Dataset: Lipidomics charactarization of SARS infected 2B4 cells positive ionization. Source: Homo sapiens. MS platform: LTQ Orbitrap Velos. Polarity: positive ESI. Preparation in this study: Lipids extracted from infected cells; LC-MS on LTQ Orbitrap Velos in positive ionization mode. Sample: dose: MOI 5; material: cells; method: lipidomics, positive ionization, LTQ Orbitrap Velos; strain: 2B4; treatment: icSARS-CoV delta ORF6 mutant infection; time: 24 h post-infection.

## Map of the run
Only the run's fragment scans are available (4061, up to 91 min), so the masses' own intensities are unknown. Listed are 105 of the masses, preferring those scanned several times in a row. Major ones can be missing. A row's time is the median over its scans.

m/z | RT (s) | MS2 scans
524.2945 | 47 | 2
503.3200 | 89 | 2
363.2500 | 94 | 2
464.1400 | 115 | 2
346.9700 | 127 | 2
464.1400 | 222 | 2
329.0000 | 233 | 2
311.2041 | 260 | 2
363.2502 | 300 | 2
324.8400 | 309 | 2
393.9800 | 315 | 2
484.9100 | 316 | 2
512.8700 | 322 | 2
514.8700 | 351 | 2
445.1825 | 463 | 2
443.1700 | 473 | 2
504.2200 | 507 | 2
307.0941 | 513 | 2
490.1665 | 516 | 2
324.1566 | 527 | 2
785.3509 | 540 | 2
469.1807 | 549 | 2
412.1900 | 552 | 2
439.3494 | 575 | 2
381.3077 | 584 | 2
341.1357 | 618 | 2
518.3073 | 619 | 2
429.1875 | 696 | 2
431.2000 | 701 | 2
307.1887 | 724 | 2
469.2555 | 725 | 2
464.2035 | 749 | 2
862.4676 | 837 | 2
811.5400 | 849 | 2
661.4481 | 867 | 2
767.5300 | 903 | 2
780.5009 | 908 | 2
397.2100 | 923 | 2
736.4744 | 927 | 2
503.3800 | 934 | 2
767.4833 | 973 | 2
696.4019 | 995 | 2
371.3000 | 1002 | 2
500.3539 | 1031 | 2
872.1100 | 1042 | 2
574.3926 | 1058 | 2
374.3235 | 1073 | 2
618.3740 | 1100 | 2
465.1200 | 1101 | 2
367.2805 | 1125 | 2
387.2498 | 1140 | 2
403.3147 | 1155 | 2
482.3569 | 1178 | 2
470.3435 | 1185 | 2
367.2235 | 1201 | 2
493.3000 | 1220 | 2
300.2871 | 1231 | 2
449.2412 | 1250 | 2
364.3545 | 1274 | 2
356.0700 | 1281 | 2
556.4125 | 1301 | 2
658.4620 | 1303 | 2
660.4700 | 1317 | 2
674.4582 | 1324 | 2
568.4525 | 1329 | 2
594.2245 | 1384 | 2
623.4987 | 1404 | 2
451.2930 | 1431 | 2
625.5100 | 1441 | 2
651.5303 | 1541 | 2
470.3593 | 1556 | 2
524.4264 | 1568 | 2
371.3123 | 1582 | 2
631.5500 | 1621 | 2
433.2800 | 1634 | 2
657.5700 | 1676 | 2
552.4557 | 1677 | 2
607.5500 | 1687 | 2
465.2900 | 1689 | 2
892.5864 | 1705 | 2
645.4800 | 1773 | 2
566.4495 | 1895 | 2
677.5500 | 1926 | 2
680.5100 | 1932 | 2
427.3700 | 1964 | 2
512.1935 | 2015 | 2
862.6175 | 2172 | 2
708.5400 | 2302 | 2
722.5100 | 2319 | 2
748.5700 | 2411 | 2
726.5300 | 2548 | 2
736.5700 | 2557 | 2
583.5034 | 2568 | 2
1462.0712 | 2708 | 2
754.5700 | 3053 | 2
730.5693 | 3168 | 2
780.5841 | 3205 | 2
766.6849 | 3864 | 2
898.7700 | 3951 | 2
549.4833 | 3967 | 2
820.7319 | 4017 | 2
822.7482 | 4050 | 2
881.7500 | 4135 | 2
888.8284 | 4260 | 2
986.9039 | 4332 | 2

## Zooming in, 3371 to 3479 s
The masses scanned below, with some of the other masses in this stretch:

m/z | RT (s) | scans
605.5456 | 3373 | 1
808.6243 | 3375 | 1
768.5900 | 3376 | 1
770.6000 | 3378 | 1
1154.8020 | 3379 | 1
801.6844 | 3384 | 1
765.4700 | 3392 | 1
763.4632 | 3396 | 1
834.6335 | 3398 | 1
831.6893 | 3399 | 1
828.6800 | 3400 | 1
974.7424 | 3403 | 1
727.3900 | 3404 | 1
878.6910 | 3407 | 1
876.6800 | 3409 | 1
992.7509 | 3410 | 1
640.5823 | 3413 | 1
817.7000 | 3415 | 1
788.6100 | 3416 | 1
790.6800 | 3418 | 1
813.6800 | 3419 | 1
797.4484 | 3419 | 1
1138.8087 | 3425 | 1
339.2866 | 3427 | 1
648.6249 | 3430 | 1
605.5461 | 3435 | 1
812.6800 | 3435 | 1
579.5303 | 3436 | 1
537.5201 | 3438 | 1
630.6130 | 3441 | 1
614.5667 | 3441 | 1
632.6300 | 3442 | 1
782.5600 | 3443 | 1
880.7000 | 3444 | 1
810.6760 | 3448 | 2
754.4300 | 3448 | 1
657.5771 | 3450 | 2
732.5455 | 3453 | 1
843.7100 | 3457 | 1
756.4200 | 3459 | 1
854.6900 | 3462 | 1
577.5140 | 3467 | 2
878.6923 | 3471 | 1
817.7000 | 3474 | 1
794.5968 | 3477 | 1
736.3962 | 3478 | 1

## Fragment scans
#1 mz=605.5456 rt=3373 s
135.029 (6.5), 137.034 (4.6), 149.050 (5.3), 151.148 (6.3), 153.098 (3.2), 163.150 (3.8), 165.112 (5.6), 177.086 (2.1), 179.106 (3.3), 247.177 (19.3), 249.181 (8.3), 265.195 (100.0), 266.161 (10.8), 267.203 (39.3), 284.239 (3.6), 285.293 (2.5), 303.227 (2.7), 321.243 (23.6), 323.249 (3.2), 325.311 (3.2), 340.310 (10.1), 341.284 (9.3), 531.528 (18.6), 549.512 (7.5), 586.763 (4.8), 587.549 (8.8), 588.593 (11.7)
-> Composition C39H73O4+; not identified further. This scan alone may not settle the call.

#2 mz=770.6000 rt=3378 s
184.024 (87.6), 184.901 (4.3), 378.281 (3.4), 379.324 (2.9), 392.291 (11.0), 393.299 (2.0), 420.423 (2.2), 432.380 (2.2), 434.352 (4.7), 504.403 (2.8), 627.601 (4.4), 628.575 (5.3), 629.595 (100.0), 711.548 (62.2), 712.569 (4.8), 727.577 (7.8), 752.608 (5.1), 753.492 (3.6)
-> Probably PC O-36:3, C44H84NO7P, as [M+H]+. Estimated probability 0.75.
Fragment ions: 627.601 C43H79O2+; 628.575 C38H79NO3P+; 629.595 C39H82O3P+; 711.548 C41H78NO6P+•

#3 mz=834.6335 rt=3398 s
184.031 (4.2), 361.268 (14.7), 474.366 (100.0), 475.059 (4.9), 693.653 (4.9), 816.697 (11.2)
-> Tentative composition C49H89NO7P+. This scan alone may not settle the call. Estimated probability 0.66.
Fragment ions: 474.366 C26H53NO4P+

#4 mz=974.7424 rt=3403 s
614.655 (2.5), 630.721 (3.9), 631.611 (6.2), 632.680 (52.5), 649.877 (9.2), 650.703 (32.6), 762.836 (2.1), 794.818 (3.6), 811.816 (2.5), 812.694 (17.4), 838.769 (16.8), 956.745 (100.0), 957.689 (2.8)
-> Tentative composition C54H104NO13+.

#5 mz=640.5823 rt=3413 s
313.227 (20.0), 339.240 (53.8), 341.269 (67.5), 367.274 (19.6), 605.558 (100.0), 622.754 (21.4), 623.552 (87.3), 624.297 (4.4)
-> Tentative composition C39H78NO5+.

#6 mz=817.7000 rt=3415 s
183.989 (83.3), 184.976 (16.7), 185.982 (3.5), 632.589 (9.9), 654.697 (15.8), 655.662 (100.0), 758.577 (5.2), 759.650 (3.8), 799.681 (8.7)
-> Tentative composition C47H96N2O6P+. What was isolated is the M+2 isotope of that ion.

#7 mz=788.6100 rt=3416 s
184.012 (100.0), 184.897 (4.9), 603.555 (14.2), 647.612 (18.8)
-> Tentative composition C44H87NO8P+. This scan alone may not settle the call. Estimated probability 0.77.
Fragment ions: 603.555 C39H73NO3+•

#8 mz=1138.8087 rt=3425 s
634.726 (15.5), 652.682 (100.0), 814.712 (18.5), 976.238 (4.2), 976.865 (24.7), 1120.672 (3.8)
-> Tentative composition C60H116NO18+. This scan alone may not settle the call. Estimated probability 0.70.
Fragment ions: 652.682 C47H88+•

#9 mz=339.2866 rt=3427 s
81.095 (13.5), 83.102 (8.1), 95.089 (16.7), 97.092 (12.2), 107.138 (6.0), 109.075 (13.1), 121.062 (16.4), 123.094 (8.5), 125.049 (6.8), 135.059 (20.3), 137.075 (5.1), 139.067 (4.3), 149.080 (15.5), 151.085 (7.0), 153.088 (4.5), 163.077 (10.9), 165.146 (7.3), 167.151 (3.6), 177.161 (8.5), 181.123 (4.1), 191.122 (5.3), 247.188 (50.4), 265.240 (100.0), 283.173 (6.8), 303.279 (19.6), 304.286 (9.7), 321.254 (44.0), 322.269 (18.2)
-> Composition C21H39O3+; not identified further. This scan alone may not settle the call. Much of the strong signal is not assigned to this ion.

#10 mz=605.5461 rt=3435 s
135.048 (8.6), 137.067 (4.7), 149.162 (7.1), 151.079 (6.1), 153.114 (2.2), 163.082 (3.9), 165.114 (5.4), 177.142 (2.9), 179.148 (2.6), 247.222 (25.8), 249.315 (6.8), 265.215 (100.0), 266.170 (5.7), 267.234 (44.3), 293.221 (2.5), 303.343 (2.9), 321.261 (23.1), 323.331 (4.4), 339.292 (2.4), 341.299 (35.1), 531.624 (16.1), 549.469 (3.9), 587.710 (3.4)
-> Tentative composition C39H73O4+.

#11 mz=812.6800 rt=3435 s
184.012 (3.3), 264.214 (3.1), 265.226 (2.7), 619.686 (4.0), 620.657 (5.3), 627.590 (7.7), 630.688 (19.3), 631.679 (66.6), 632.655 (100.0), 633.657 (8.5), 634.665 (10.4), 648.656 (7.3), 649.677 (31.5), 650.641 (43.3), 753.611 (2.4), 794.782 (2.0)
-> Tentative composition C48H92NO8+. What was isolated is the M+2 isotope of that ion.

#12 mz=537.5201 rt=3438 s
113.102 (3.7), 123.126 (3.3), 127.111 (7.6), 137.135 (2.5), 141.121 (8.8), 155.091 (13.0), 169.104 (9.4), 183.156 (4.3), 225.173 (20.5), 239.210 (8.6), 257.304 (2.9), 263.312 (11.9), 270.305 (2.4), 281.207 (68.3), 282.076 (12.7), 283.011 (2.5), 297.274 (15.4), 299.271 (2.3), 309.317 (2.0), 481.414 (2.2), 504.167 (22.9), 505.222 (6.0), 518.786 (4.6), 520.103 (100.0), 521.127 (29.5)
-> Small ions: 155.091 C6H11N4O+, 127.111 C8H15O+. No confident formula. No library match.

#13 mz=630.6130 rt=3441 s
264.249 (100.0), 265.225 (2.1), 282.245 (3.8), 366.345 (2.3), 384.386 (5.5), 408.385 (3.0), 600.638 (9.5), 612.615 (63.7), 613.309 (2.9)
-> Composition C42H80NO2+; not identified further. This scan alone may not settle the call. Much of the strong signal is not assigned to this ion.

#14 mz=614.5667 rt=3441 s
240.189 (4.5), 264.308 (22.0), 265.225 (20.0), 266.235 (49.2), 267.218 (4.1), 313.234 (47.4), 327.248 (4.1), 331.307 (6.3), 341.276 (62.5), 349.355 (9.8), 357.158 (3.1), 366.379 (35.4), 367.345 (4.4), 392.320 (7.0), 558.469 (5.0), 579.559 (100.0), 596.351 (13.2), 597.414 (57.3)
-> Tentative composition C37H76NO5+.

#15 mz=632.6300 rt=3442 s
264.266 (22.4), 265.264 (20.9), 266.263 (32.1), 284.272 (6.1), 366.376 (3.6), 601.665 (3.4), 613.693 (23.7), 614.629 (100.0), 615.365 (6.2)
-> Tentative composition C42H82NO2+.

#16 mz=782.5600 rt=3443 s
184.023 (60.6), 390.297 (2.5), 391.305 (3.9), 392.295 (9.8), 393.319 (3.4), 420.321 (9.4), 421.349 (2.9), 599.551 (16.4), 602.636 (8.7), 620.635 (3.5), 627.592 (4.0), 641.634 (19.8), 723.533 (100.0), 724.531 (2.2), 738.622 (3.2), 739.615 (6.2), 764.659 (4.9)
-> Tentative composition C42H82NNaO8P+. This scan alone may not settle the call.

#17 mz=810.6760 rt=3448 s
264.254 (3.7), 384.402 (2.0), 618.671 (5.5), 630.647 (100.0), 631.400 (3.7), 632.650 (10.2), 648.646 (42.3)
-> Composition C48H92NO8+; not identified further. This scan alone may not settle the call.

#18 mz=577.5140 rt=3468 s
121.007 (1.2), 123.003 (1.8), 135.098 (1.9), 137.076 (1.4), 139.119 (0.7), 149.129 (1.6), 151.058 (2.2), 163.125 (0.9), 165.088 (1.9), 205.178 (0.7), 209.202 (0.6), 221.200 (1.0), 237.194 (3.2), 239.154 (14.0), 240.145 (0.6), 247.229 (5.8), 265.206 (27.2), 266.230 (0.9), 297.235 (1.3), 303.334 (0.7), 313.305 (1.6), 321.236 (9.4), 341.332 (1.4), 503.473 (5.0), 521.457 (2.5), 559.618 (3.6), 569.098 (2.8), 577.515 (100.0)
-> Composition C37H69O4+; not identified further. This scan alone may not settle the call.

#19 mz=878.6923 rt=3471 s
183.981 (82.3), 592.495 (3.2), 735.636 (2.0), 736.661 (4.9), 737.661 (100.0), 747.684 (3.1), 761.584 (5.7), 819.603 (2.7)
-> Tentative composition C52H97NO7P+. This scan alone may not settle the call.

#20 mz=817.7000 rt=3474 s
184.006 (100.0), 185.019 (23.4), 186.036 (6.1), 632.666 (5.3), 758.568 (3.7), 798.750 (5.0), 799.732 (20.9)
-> Tentative composition C47H96N2O6P+. What was isolated is the M+2 isotope of that ion.

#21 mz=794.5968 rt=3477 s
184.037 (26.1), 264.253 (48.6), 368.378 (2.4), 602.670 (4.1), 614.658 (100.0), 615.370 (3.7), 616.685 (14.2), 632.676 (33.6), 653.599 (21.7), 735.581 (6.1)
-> Tentative composition C46H85NO7P+. This scan alone may not settle the call. Estimated probability 0.75.
Fragment ions: 184.037 C4H11NO5P+; 614.658 C43H84N+

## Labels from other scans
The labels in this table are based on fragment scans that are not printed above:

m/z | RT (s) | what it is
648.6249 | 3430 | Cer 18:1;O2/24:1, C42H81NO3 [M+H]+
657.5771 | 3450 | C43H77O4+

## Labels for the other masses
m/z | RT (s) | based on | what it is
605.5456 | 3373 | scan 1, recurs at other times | probably C39H73O4+ (perhaps background, or a peak's tail)
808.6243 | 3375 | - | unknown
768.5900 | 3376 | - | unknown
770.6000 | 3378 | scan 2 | likely PC O-36:3, C44H84NO7P [M+H]+
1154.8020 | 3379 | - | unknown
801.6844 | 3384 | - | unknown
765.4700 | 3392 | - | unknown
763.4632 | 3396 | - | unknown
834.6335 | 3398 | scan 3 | tentatively C49H89NO7P+
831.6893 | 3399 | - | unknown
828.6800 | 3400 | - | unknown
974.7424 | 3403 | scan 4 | tentatively C54H104NO13+
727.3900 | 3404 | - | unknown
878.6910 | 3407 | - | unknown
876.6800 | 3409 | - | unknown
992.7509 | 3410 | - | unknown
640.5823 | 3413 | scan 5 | tentatively C39H78NO5+
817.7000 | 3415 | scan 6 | perhaps an isotope peak of C47H96N2O6P+
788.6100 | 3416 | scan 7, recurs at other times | tentatively C44H87NO8P+ (perhaps background, or a peak's tail)
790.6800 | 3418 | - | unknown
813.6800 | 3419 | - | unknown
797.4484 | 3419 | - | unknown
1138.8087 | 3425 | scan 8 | tentatively C60H116NO18+
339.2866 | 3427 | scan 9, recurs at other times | probably C21H39O3+ (the spectrum may be mixed) (perhaps background, or a peak's tail)
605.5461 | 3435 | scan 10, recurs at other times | tentatively C39H73O4+ (perhaps background, or a peak's tail)
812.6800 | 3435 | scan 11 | perhaps an isotope peak of C48H92NO8+
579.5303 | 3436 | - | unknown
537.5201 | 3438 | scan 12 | unknown
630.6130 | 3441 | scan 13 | probably C42H80NO2+ (the spectrum may be mixed)
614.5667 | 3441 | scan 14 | tentatively C37H76NO5+
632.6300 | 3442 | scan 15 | tentatively C42H82NO2+
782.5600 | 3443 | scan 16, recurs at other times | tentatively C42H82NNaO8P+ (perhaps background, or a peak's tail)
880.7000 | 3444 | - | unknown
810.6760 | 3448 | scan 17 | probably C48H92NO8+
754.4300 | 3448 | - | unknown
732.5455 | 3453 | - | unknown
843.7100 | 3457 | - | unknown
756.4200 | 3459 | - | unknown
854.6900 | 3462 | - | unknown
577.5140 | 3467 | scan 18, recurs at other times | probably C37H69O4+ (perhaps background, or a peak's tail)
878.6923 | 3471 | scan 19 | tentatively C52H97NO7P+
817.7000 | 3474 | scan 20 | perhaps an isotope peak of C47H96N2O6P+
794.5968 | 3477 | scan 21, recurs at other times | tentatively C46H85NO7P+ (perhaps background, or a peak's tail)
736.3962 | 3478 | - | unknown